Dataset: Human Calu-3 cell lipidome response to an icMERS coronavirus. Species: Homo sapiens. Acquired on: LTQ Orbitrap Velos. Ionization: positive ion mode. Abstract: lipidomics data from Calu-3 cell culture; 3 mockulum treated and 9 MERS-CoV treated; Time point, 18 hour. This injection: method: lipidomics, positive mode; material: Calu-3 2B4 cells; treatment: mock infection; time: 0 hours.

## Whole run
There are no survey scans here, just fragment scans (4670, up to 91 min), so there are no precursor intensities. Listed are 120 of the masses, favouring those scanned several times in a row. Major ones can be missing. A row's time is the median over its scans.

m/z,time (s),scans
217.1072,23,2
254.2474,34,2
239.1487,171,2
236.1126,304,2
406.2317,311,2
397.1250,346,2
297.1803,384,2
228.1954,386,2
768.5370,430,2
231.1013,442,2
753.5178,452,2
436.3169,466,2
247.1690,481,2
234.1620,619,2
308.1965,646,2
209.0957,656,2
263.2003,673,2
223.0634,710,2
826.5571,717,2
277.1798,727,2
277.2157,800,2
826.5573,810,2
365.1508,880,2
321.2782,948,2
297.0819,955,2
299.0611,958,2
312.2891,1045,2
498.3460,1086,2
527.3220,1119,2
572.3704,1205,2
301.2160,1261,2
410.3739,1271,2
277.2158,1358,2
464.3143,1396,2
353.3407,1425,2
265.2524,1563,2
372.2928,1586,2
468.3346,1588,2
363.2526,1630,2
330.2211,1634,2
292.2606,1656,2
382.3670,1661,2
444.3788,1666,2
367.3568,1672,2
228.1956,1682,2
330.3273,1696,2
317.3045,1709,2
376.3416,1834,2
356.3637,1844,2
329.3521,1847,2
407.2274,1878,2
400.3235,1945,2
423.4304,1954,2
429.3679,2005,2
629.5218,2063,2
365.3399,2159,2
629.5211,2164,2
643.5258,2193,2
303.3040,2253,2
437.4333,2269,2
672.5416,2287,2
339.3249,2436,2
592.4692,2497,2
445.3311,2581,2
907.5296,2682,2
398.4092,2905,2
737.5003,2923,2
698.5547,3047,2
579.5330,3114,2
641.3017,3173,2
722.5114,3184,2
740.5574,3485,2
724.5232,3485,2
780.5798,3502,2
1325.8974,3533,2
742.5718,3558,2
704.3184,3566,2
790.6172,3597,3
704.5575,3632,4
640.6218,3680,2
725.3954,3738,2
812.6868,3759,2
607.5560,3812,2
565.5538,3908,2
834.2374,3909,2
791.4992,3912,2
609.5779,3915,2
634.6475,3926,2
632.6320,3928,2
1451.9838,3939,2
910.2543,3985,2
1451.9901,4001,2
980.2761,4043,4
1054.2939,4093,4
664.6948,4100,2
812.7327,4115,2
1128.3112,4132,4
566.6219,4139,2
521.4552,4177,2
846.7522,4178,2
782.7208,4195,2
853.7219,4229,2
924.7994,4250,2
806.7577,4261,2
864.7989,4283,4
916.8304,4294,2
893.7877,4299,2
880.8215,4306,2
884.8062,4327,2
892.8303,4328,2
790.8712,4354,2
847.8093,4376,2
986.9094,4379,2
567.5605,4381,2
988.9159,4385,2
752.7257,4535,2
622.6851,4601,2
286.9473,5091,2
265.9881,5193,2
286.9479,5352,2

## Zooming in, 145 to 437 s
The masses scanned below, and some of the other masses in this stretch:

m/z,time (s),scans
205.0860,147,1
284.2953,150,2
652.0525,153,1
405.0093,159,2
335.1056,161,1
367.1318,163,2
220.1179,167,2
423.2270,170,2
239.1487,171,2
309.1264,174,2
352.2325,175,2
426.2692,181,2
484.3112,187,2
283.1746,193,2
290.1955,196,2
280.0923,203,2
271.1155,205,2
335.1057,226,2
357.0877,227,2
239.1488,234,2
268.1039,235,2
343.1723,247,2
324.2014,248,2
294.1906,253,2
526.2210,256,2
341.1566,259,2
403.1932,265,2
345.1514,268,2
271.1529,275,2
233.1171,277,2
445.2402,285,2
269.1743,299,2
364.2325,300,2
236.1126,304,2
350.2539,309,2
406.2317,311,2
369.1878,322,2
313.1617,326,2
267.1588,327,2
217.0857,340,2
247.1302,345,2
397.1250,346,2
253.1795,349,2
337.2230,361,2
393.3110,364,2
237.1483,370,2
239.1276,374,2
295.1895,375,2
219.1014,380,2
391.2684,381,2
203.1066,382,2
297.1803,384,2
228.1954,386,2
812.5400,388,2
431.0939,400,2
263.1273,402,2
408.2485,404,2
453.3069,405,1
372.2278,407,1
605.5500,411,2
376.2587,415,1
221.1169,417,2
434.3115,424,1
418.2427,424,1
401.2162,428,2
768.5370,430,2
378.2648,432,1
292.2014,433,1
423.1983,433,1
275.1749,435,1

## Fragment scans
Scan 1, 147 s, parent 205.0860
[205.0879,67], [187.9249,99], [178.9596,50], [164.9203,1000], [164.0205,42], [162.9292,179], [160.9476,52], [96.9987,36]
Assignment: Likely inorganic or metal-containing ion. Estimated probability 0.80.

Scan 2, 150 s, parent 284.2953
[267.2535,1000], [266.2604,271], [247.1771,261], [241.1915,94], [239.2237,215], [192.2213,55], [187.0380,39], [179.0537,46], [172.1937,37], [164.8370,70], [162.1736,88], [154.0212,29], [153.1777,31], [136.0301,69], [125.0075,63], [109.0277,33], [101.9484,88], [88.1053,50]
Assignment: Best ion formula, uncertain: C18H38NO+. This scan alone may not settle the call.

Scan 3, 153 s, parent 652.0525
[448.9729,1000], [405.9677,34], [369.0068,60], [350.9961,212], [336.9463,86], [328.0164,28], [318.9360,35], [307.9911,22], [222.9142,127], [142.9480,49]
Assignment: Likely inorganic or metal-containing ion. Estimated probability 0.80.

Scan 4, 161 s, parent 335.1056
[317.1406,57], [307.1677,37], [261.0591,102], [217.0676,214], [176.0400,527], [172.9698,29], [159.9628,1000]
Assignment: The ion is C16H19N2O4S+. This scan alone may not settle the call. Much of the strong signal is not assigned to this ion.

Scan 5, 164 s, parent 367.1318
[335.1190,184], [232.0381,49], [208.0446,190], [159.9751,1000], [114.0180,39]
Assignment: The ion is C17H23N2O5S+. This scan alone may not settle the call. Much of the strong signal is not assigned to this ion.

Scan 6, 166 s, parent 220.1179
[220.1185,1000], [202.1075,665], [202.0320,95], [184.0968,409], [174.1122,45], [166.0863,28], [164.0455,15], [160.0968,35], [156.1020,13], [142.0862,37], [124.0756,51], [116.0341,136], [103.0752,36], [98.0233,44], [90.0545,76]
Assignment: Level 3: C9H17NO5 | [M+H]+ | pantothenic acid or isomer | CC(C)(CO)C(O)C(=O)NCCC(=O)O. Compound class: Organooxygen compounds.

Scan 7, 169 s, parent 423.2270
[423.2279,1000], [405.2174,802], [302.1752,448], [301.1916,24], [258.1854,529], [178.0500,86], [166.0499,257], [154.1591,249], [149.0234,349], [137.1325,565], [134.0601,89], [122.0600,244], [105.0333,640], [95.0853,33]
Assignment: Assigned product ions: 405.2174 C25H29N2O3+, 137.1325 C10H17+, 105.0333 C7H5O+. C25H31N2O4+; most likely C25H30N2O4 as [M+H]+. No structure assigned. Estimated probability 0.95. Likely class: Benzene and substituted derivatives.

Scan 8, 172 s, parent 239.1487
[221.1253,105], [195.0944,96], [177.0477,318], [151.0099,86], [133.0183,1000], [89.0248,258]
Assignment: The ion is C10H23O6+. This scan alone may not settle the call. Much of the strong signal is not assigned to this ion.

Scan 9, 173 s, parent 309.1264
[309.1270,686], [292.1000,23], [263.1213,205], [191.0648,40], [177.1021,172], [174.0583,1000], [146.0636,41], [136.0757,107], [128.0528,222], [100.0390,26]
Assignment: Mass differences fit CH2O2 to 263.1213. [M+H]+ of C15H20N2O3S, probably benzylpenilloic acid, CC1(C)SC(CNC(=O)Cc2ccccc2)NC1C(=O)O. Estimated probability 0.78. Likely class: Carboxylic acids and derivatives.
Structure candidates for C15H20N2O3S [M+H]+, most likely first: benzylpenilloic acid, CC1(C)SC(CNC(=O)Cc2ccccc2)NC1C(=O)O, p=78%; none of these, p=22%

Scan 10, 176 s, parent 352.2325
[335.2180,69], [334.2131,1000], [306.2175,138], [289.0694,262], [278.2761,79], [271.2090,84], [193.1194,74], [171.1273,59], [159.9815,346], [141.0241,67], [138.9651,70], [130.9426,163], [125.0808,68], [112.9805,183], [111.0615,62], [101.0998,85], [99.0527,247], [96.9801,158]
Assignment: The ion is C16H34NO7+. This scan alone may not settle the call. Much of the strong signal is not assigned to this ion.

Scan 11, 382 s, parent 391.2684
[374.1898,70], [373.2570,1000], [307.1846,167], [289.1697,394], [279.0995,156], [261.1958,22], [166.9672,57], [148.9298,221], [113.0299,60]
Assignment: The ion is C21H35N4O3+. This scan alone may not settle the call.

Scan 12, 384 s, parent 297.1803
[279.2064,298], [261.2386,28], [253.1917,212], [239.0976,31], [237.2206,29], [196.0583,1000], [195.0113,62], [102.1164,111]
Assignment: Mass differences fit CO2 to 253.1917. The ion is C15H25N2O4+. This scan alone may not settle the call. Much of the strong signal is not assigned to this ion.

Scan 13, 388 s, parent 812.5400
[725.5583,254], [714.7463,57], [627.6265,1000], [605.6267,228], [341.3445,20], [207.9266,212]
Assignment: Best ion formula, uncertain: C44H79NO10P+. This scan alone may not settle the call. Much of the strong signal is not assigned to this ion.

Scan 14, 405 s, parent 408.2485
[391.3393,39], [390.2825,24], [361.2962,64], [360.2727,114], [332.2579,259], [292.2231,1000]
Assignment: Ranked ion formulas (unconfirmed): C21H34N3O5+ 0.29. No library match.

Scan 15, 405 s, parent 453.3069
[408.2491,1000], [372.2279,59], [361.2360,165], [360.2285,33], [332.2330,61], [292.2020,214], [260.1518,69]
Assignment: Mass differences fit C2H7N to 408.2491. Ranked ion formulas (unconfirmed): C23H41N4O5+ 0.21. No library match.

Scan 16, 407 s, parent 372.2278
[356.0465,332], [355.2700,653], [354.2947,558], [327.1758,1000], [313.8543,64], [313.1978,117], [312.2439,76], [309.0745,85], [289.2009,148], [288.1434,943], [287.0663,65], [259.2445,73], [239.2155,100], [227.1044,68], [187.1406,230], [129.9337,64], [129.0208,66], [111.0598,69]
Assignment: The ion is C21H30N3O3+. This scan alone may not settle the call. Much of the strong signal is not assigned to this ion.

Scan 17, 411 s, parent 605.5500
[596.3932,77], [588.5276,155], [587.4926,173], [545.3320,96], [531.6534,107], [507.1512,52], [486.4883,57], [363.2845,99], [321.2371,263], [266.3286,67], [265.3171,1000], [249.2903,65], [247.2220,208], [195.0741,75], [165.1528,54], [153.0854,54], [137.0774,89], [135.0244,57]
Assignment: The ion is C39H73O4+. This scan alone may not settle the call. Much of the strong signal is not assigned to this ion.

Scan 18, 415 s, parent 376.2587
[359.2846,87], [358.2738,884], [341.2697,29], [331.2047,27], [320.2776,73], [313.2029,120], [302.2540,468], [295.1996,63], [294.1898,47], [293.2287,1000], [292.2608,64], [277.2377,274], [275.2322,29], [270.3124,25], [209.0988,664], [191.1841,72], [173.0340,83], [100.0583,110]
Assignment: The ion is C21H34N3O3+. This scan alone may not settle the call. Much of the strong signal is not assigned to this ion.

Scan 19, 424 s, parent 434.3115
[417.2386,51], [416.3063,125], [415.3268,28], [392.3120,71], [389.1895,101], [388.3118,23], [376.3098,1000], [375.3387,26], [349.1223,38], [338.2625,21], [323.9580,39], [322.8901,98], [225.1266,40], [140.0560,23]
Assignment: Best ion formula, uncertain: C23H40N5O3+. This scan alone may not settle the call.

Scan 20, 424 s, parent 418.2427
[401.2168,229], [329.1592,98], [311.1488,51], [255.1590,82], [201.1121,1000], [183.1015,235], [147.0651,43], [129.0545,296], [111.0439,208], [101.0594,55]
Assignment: Level 3: C20H32O8 | [M+NH4]+ | (AA-BD)2 cylic or isomer | O=C1CCCCC(=O)OCCCCOC(=O)CCCCC(=O)OCCCCO1

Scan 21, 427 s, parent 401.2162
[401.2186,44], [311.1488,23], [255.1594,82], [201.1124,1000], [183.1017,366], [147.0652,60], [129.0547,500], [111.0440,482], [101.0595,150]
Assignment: Appears at about the same time as scan 20, and together they fit one molecule, C20H32O8, as [M+NH4]+ there and [M+H]+ here. The ion is then C20H33O8+.

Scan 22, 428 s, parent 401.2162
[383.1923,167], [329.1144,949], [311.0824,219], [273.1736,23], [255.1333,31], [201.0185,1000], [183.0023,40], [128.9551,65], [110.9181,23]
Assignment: Elutes with scan 20, and the two masses fit one molecule, C20H32O8, as [M+NH4]+ there and [M+H]+ here. The ion is then C20H33O8+.

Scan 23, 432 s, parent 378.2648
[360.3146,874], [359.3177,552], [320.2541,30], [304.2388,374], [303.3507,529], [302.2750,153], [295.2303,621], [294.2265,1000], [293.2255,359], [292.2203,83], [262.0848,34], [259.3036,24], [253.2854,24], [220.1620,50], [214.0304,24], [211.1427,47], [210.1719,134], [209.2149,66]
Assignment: Best ion formula, uncertain: C23H32N5+. This ion alone may not settle the call.

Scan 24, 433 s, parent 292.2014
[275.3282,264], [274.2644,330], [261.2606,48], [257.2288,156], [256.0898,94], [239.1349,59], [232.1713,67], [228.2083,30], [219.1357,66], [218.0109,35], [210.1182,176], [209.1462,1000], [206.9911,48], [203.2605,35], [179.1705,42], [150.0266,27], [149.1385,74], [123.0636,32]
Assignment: Best ion formula, uncertain: C16H26N3O2+. This scan alone may not settle the call. Much of the strong signal is not assigned to this ion.

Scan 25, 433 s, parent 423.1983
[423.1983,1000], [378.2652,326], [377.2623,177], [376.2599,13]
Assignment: The ion is C20H32NaO8+. This ion alone may not settle the call.

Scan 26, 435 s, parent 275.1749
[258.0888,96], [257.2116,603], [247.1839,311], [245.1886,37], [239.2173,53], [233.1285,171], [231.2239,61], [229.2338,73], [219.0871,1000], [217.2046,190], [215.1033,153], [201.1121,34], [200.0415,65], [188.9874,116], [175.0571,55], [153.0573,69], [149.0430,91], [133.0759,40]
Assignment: Mass differences fit C3H6 to 233.1285. Best ion formula, uncertain: C16H23N2O2+. This scan alone may not settle the call. Much of the strong signal is not assigned to this ion.

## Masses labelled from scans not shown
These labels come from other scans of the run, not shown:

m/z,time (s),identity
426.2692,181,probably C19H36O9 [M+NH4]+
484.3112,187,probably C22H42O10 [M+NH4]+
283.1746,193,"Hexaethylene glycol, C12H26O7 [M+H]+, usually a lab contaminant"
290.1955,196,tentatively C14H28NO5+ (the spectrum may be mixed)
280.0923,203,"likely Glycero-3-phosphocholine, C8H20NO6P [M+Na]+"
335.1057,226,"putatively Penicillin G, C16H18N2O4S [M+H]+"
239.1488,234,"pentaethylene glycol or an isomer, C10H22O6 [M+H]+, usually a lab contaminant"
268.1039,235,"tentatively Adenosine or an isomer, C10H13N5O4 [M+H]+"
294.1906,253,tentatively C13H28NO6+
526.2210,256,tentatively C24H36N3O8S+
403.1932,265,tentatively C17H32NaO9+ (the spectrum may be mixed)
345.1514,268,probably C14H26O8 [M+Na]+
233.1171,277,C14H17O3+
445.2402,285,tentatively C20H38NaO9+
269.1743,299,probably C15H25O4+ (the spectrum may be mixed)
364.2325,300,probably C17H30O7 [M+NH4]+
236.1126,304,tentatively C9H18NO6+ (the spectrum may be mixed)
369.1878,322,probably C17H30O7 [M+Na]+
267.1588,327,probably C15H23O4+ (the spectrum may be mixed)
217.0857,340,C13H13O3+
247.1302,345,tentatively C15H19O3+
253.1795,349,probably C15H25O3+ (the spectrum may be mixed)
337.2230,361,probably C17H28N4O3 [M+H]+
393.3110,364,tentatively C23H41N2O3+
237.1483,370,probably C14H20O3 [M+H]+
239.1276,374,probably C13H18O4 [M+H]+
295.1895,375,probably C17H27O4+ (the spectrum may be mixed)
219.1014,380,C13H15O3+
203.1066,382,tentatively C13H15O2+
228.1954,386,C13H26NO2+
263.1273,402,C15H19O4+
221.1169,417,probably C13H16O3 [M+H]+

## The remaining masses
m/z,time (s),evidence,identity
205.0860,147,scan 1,probably an inorganic or metal-containing ion
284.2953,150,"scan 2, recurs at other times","tentatively C18H38NO+ (perhaps background, or a peak's tail)"
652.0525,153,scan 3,probably an inorganic or metal-containing ion
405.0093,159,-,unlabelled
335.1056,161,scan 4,probably C16H19N2O4S+ (the spectrum may be mixed)
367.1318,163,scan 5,probably C17H23N2O5S+ (the spectrum may be mixed)
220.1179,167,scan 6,"tentatively pantothenic acid or an isomer, C9H17NO5 [M+H]+"
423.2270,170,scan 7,probably C25H30N2O4 [M+H]+
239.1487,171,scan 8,probably C10H23O6+ (the spectrum may be mixed)
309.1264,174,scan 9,"likely benzylpenilloic acid, C15H20N2O3S [M+H]+"
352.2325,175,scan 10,probably C16H34NO7+ (the spectrum may be mixed)
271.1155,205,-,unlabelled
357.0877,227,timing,probably [M+Na]+ of the molecule that gives 335.1057 (putatively Penicillin G)
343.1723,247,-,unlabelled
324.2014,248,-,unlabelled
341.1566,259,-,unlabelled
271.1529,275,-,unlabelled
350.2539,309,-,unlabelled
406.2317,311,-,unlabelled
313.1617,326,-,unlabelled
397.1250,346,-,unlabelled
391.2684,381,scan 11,probably C21H35N4O3+
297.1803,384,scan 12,probably C15H25N2O4+ (the spectrum may be mixed)
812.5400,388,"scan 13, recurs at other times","tentatively C44H79NO10P+ (the spectrum may be mixed) (perhaps background, or a peak's tail)"
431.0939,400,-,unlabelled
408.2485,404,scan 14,unlabelled
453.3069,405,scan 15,unlabelled
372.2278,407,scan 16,probably C21H30N3O3+ (the spectrum may be mixed)
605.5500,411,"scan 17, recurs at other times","probably C39H73O4+ (the spectrum may be mixed) (perhaps background, or a peak's tail)"
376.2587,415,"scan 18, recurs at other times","probably C21H34N3O3+ (the spectrum may be mixed) (perhaps background, or a peak's tail)"
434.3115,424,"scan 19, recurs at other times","tentatively C23H40N5O3+ (perhaps background, or a peak's tail)"
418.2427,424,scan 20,"tentatively (AA-BD)2 cylic or an isomer, C20H32O8 [M+NH4]+, usually a lab contaminant"
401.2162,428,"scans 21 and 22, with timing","probably [M+H]+ of the molecule that gives 418.2427 (tentatively (AA-BD)2 cylic or an isomer), usually a lab contaminant"
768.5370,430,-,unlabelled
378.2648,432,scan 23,tentatively C23H32N5+
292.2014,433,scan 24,tentatively C16H26N3O2+ (the spectrum may be mixed)
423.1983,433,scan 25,probably C20H32NaO8+
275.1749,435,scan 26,tentatively C16H23N2O2+ (the spectrum may be mixed)

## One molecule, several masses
- At 226 s, 2 masses probably come from one molecule, putatively Penicillin G (C16H18N2O4S): 335.1057 [M+H]+ and 357.0877 [M+Na]+.
- At 424 s, 2 masses probably come from one molecule, tentatively (AA-BD)2 cylic or an isomer (C20H32O8), usually a lab contaminant: 418.2427 [M+NH4]+ and 401.2162 [M+H]+.